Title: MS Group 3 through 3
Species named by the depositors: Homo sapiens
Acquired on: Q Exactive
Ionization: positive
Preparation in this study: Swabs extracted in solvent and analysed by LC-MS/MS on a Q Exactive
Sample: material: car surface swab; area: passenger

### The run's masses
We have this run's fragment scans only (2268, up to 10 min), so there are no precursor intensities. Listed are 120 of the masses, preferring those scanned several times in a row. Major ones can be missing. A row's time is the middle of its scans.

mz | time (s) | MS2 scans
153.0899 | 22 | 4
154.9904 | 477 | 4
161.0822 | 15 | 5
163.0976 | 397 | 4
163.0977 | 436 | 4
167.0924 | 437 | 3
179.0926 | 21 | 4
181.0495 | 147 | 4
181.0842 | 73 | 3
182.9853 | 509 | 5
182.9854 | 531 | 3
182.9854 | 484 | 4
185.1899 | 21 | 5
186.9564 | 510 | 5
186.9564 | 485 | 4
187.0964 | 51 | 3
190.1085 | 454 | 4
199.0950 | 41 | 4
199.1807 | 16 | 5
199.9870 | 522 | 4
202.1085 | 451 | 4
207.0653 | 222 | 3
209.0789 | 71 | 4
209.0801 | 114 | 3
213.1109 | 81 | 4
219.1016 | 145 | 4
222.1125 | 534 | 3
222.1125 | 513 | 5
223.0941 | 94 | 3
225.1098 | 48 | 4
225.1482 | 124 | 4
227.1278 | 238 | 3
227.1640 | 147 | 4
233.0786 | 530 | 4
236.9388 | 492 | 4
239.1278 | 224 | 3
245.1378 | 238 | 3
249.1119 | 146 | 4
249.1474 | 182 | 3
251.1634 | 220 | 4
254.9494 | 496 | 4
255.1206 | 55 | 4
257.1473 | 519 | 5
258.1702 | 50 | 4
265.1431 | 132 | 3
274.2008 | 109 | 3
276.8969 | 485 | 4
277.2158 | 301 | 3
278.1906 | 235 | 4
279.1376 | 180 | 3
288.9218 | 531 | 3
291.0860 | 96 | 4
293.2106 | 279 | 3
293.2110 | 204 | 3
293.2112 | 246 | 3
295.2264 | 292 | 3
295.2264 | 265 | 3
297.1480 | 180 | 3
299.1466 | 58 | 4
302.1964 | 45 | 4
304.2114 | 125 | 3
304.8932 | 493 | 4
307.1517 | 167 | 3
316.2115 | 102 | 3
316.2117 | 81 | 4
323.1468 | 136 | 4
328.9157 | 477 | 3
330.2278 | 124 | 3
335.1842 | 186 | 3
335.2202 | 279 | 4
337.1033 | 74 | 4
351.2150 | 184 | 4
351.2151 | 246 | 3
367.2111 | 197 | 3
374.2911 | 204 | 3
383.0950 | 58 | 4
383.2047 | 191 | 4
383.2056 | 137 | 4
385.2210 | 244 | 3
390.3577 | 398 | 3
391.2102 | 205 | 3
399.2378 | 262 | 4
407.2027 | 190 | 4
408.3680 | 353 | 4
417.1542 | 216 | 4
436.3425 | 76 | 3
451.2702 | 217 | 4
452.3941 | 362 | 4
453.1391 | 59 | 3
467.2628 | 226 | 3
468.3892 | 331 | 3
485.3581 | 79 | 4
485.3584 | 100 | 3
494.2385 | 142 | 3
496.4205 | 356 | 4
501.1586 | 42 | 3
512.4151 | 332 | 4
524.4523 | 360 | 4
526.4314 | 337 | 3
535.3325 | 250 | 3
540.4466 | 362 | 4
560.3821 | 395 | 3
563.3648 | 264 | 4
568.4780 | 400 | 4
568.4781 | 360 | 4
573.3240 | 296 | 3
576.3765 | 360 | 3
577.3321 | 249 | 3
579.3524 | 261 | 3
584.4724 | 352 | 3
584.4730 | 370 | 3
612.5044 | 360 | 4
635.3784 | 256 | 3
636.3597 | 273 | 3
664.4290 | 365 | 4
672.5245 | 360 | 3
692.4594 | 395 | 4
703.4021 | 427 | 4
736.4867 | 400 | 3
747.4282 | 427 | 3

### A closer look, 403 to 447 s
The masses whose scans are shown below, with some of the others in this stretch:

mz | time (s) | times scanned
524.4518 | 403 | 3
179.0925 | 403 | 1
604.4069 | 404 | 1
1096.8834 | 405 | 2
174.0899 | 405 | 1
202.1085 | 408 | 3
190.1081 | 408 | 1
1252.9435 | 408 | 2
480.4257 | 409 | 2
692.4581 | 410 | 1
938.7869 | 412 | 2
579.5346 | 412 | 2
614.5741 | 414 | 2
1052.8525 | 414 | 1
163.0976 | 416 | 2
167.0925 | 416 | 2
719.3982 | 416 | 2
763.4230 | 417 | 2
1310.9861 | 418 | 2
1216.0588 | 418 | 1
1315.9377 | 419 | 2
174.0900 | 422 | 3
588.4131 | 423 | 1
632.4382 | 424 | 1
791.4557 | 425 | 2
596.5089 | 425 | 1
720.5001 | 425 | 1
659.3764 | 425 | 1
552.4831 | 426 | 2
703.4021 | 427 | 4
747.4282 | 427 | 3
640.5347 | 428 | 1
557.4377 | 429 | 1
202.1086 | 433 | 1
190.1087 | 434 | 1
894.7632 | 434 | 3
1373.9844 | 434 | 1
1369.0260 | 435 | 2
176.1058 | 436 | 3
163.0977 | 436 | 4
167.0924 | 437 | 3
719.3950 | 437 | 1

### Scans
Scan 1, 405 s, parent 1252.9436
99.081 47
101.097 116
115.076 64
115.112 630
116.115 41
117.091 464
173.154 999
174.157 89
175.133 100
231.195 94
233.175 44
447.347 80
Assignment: Small ions: 117.091 C6H13O2+, 115.112 C7H15O+, 115.076 C6H11O2+, 101.097 C6H13O+. Formula: undetermined. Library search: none.

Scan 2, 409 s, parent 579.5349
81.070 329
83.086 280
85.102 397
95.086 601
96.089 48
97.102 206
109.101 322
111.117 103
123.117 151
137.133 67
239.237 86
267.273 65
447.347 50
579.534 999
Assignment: Likely formula C37H72O5 ([M+H-H2O]+, ion C37H71O4+). Likely class: Glycerolipids.
Peak formulas, by exact mass:
- 579.534: C37H71O4+ precursor
- 239.237: C16H31O+
- 137.133: C10H17+
- 123.117: C9H15+
- 111.117: C8H15+
- 109.101: C8H13+
- 97.102: C7H13+
- 95.086: C7H11+
- 85.102: C6H13+
- 83.086: C6H11+
- 81.070: C6H9+

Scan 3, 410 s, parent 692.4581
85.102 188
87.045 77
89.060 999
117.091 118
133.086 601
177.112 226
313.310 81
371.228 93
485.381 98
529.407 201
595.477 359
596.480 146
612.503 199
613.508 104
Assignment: Ion formula probably C35H66NO12+. This spectrum alone may not be enough to confirm it.
Peak formulas, by exact mass:
- 371.228: C16H35O9+
- 313.310: C20H41O2+
- 177.112: C8H17O4+
- 133.086: C6H13O3+
- 117.091: C6H13O2+
- 89.060: C4H9O2+
- 87.045: C4H7O2+
- 85.102: C6H13+
Ranked candidates for C35H62O12 [M+NH4]+:
- CCCCCCCCc1ccc(OCCOCCOCCOCCOCCOCCOCCOCCOCCOCCC(=O)O)cc1 10%
- CCCCCCCCc1ccc(OCCOCCOCCOCCOCCOCCOCCOCCOCCOCC(=O)OC)cc1 3%
- none of these 87%

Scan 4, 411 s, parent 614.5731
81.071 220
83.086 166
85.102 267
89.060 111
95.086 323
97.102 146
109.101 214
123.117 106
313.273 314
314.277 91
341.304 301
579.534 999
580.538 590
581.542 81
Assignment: Appears at about the same time as scan 2, and the two masses fit one molecule, C37H72O5, as [M+H-H2O]+ there and [M+NH4]+ here. The fragments point to diacylglycerol: DG 16:0_18:0, C37H72O5, [M+NH4]+.
Peak formulas, by exact mass:
- 579.534: C37H71O4+ (loss of H2O + NH3)
- 341.304: C21H41O3+
- 313.273: C19H37O3+
- 123.117: C9H15+
- 109.101: C8H13+
- 97.102: C7H13+
- 95.086: C7H11+
- 85.102: C6H13+
- 83.086: C6H11+

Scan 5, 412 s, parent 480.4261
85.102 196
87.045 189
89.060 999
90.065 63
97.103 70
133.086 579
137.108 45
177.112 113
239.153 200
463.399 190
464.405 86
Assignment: [M+NH4]+ of C26H54O6; a weak lead is 2-[2-[2-[2-(2-hexadecoxyethoxy)ethoxy]ethoxy]ethoxy]ethanol, CCCCCCCCCCCCCCCCOCCOCCOCCOCCOCCO or something close to it.
Peak formulas, by exact mass:
- 463.399: C26H55O6+ (loss of NH3)
- 87.045: C4H7O2+
- 85.102: C6H13+

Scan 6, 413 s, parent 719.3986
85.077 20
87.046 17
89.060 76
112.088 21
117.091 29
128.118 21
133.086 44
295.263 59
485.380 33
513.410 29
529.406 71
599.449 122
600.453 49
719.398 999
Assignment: Ion formula probably C37H60NaO12+. This scan alone may not settle the call.

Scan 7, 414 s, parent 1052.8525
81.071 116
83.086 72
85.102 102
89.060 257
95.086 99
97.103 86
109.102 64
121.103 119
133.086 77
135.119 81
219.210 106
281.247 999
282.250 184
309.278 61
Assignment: Small ions: 109.102 C8H13+, 95.086 C7H11+, 89.060 C4H9O2+, 85.102 C6H13+, 83.086 C6H11+. Often a marker: 89.060 (polyethylene glycol unit); isomers are possible. Formula: undetermined. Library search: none.

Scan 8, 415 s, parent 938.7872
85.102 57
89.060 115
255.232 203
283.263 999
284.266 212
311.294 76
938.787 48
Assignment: Small ions: 89.060 C4H9O2+, 85.102 C6H13+. Formula: undetermined. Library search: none.

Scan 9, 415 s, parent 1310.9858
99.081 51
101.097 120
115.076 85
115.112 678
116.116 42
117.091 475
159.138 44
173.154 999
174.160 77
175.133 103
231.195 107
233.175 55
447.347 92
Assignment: Small ions: 117.091 C6H13O2+, 115.112 C7H15O+, 115.076 C6H11O2+, 101.097 C6H13O+, 99.081 C6H11O+. Formula: undetermined. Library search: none.

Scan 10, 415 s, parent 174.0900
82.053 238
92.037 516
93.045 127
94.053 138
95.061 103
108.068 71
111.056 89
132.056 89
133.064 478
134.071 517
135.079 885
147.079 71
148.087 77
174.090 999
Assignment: Small ions: 132.056 C7H6N3+, 95.061 C5H7N2+. Formula: undetermined. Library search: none.

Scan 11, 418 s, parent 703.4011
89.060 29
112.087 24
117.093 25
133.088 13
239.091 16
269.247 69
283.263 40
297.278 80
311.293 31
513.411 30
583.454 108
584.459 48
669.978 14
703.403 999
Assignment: Small ions: 89.060 C4H9O2+. Often a marker: 89.060 (polyethylene glycol unit); isomers are possible. Formula: undetermined. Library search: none.

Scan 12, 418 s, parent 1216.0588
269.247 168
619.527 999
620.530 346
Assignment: Composition C74H144NaO10+; not identified further. Another ion of the same compound would help confirm this. Some main peaks are unassigned, so the spectrum may be mixed.

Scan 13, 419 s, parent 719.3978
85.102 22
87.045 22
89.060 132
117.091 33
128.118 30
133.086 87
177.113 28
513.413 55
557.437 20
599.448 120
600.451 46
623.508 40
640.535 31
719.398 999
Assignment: Ion formula probably C37H60NaO12+.

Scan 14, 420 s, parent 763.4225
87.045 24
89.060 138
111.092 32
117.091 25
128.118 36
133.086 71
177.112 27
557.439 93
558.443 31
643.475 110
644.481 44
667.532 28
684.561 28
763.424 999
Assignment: Small ions: 128.118 C6H14N3+, 117.091 C6H13O2+, 111.092 C6H11N2+, 89.060 C4H9O2+. Often a marker: 89.060 (polyethylene glycol unit); isomers are possible. Formula: undetermined. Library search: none.

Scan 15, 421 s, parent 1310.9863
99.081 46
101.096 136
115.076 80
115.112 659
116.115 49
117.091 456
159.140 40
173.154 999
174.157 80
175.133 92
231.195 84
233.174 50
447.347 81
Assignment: Small ions: 117.091 C6H13O2+, 115.112 C7H15O+, 101.096 C6H13O+. Formula: undetermined. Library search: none.

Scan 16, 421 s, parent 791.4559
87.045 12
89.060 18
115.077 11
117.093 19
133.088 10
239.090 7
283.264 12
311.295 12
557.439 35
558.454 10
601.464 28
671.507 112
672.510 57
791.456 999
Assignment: Small ions: 89.060 C4H9O2+, 87.045 C4H7O2+. Often a marker: 89.060 (polyethylene glycol unit); isomers are possible. Formula: undetermined. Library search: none.

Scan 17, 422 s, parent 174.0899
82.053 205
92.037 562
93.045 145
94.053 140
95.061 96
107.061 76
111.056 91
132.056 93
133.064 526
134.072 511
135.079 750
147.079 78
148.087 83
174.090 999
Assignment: Mass differences fit HCN to 147.079. Small ions: 132.056 C7H6N3+, 107.061 C6H7N2+, 95.061 C5H7N2+. Formula: undetermined. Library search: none.

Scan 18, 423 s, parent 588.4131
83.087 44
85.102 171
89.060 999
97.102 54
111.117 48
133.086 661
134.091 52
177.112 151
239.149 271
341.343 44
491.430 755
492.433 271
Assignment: Small ions: 97.102 C7H13+, 89.060 C4H9O2+, 85.102 C6H13+. Often a marker: 89.060 (polyethylene glycol unit); isomers are possible. Formula: undetermined. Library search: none.

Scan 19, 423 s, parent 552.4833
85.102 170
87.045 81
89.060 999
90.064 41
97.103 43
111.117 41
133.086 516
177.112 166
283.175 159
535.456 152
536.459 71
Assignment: [M+NH4]+ of C30H62O7; probably CCCCCCCCCCCCCCCCCCOCCOCCOCCOCCOCCOCCO or a near isomer. Likely class: Organooxygen compounds.
Peak formulas, by exact mass:
- 535.456: C30H63O7+ (loss of NH3)
- 283.175: C12H27O7+
- 111.117: C8H15+
- 87.045: C4H7O2+
- 85.102: C6H13+

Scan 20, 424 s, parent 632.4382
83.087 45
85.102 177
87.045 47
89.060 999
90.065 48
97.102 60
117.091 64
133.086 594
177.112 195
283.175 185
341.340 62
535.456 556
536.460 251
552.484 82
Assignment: Small ions: 97.102 C7H13+, 89.060 C4H9O2+, 85.102 C6H13+. Often a marker: 89.060 (polyethylene glycol unit); isomers are possible. Formula: undetermined. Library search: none.

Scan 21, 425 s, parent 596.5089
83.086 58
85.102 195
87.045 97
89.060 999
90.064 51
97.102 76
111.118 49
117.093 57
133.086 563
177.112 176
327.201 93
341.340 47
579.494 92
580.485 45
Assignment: [M+NH4]+ of C32H66O8; a weak lead is CCCCCCCCCCCCCCCCCCOCCOCCOCCOCCOCCOCCOCCO or something close to it. Likely class: Organooxygen compounds.
Peak formulas, by exact mass:
- 327.201: C14H31O8+
- 97.102: C7H13+
- 87.045: C4H7O2+
- 85.102: C6H13+
- 83.086: C6H11+
Ranked candidates for C32H66O8 [M+NH4]+:
- CCCCCCCCCCCCCCCCCCOCCOCCOCCOCCOCCOCCOCCO 38%
- none of these 62%

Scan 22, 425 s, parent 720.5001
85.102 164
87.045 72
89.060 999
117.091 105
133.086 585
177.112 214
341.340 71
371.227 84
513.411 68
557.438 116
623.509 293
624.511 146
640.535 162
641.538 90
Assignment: Mass differences fit HPO3 to 640.535. Small ions: 117.091 C6H13O2+, 89.060 C4H9O2+, 87.045 C4H7O2+, 85.102 C6H13+. Often a marker: 89.060 (polyethylene glycol unit); isomers are possible. Formula: undetermined. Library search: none.

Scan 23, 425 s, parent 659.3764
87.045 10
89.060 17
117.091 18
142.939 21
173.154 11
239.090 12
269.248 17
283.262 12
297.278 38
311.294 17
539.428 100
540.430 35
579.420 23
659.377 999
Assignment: Mass differences fit SO3 to 579.420. Small ions: 89.060 C4H9O2+. Often a marker: 89.060 (polyethylene glycol unit); isomers are possible. Formula: undetermined. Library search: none.

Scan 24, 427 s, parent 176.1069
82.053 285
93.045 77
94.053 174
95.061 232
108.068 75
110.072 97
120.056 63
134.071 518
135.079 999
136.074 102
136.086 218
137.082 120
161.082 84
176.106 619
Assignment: Ion formula probably C11H14NO+. This spectrum alone may not be enough to confirm it.

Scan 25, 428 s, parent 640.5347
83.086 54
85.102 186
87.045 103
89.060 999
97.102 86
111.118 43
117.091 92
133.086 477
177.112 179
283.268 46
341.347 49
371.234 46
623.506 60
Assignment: [M+NH4]+ of C34H70O9; a weak lead is CCCCCCCCCCCCCCCCCCOCCOCCOCCOCCOCCOCCOCCOCCO or something close to it. Likely class: Organooxygen compounds.
Peak formulas, by exact mass:
- 117.091: C6H13O2+
- 97.102: C7H13+
- 87.045: C4H7O2+
- 85.102: C6H13+
- 83.086: C6H11+

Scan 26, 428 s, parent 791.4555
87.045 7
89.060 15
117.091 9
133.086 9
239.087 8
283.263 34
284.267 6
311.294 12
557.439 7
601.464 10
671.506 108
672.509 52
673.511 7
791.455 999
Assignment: Small ions: 89.060 C4H9O2+, 87.045 C4H7O2+. Formula: undetermined. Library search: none.

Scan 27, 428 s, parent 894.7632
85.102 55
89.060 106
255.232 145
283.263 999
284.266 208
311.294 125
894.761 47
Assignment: Small ions: 89.060 C4H9O2+, 85.102 C6H13+. Formula: undetermined. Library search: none.

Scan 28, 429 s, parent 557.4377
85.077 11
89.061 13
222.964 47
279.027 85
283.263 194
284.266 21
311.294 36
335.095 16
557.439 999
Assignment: Comes out with scan 19, and together they fit one molecule, C30H62O7, as [M+NH4]+ there and [M+Na]+ here. [M+Na]+ of C30H62O7; a weak lead is CCCCCCCCCCCCCCCCCCOCCOCCOCCOCCOCCOCCO or something close to it. Likely class: Organooxygen compounds. Another ion of the same compound would help confirm this.
Peak formulas, by exact mass:
- 557.439: C30H62NaO7+ precursor
- 311.294: C20H39O2+
- 283.263: C18H35O2+

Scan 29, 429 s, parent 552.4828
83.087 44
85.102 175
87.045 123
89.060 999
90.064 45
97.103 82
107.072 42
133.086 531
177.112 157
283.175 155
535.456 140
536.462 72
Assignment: [M+NH4]+ of C30H62O7; probably CCCCCCCCCCCCCCCCCCOCCOCCOCCOCCOCCOCCO or a near isomer. Likely class: Organooxygen compounds.
Peak formulas, by exact mass:
- 535.456: C30H63O7+ (loss of NH3)
- 283.175: C12H27O7+
- 87.045: C4H7O2+
- 85.102: C6H13+

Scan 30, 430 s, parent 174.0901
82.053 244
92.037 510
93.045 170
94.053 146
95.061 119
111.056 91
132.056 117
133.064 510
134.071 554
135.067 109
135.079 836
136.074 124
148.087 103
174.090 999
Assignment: Small ions: 132.056 C7H6N3+. Formula: undetermined. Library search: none.

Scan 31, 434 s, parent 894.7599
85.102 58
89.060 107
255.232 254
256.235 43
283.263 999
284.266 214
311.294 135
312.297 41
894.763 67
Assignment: Small ions: 89.060 C4H9O2+, 85.102 C6H13+. Formula: undetermined. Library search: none.

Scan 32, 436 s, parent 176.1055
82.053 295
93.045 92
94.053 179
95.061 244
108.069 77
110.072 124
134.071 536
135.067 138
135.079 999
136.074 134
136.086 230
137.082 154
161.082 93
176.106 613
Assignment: Small ions: 136.086 C7H10N3+, 134.071 C7H8N3+. Formula: undetermined. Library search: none.

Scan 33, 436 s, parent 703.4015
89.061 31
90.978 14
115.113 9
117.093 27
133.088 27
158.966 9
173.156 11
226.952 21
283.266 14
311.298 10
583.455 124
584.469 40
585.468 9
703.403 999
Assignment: Formula: undetermined. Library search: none.

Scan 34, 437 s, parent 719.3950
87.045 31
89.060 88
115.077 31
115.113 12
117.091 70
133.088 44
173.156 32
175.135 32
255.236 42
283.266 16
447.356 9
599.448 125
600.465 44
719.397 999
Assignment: Small ions: 115.113 C7H15O+, 89.060 C4H9O2+. Often a marker: 89.060 (polyethylene glycol unit); isomers are possible. Formula: undetermined. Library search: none.

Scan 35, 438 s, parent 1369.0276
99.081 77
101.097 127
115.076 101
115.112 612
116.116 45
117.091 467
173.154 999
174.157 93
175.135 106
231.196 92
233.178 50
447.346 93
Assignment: Small ions: 115.112 C7H15O+, 115.076 C6H11O2+, 101.097 C6H13O+, 99.081 C6H11O+. Formula: undetermined. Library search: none.

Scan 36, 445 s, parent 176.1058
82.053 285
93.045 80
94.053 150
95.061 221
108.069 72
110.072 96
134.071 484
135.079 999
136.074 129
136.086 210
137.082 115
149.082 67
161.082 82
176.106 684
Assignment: Ion formula probably C11H14NO+. This spectrum alone may not be enough to confirm it.

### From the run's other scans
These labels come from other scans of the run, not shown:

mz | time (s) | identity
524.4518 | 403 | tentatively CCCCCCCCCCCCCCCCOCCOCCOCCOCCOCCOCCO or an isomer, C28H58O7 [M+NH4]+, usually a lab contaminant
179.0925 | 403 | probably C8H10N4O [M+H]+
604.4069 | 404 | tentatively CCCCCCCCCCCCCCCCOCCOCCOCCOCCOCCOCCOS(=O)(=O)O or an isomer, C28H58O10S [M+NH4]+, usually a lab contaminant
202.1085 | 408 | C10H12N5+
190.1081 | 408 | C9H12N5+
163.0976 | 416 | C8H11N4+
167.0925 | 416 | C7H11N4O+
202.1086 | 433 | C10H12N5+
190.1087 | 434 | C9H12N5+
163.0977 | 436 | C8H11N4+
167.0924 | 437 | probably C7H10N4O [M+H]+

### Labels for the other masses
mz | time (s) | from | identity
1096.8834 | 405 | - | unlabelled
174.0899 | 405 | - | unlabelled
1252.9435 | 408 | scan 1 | unlabelled
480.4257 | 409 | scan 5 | tentatively 2-[2-[2-[2-(2-hexadecoxyethoxy)ethoxy]ethoxy]ethoxy]ethanol or an isomer, C26H54O6 [M+NH4]+, usually a lab contaminant
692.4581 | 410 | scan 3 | tentatively C35H66NO12+, in a PEG-type series, so probably a contaminant
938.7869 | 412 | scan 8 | unlabelled
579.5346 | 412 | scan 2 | probably C37H72O5 [M+H-H2O]+
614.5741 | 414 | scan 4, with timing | probably [M+NH4]+ of the molecule that gives 579.5346 (C37H72O5)
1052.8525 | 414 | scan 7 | unlabelled
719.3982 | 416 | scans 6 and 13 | tentatively C37H60NaO12+
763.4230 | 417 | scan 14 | unlabelled
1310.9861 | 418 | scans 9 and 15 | unlabelled
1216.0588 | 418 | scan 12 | probably C74H144NaO10+ (the spectrum may be mixed)
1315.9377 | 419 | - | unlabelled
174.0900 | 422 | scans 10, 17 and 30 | unlabelled
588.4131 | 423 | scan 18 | unlabelled
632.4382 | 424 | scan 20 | unlabelled
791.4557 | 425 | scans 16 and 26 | unlabelled
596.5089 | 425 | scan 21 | tentatively CCCCCCCCCCCCCCCCCCOCCOCCOCCOCCOCCOCCOCCO or an isomer, C32H66O8 [M+NH4]+, usually a lab contaminant
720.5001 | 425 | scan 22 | unlabelled
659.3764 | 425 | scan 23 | unlabelled
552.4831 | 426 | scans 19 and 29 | likely CCCCCCCCCCCCCCCCCCOCCOCCOCCOCCOCCOCCO or an isomer, C30H62O7 [M+NH4]+, usually a lab contaminant
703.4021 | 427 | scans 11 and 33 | unlabelled
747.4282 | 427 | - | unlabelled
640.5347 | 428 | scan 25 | tentatively CCCCCCCCCCCCCCCCCCOCCOCCOCCOCCOCCOCCOCCOCCO or an isomer, C34H70O9 [M+NH4]+, usually a lab contaminant
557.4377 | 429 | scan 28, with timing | probably [M+Na]+ of the molecule that gives 552.4831 (likely CCCCCCCCCCCCCCCCCCOCCOCCOCCOCCOCCOCCO or an isomer), usually a lab contaminant
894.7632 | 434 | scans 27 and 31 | unlabelled
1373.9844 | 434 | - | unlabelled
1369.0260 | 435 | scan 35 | unlabelled
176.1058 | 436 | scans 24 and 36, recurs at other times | tentatively C11H14NO+ (perhaps background, or a peak's tail)
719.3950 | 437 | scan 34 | unlabelled

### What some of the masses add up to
- At 412 s, 2 masses probably come from one molecule, C37H72O5: 579.5346 [M+H-H2O]+ and 614.5741 [M+NH4]+.
- At 426 s, 2 masses probably come from one molecule, likely CCCCCCCCCCCCCCCCCCOCCOCCOCCOCCOCCOCCO or an isomer (C30H62O7), usually a lab contaminant: 552.4831 [M+NH4]+ and 557.4377 [M+Na]+.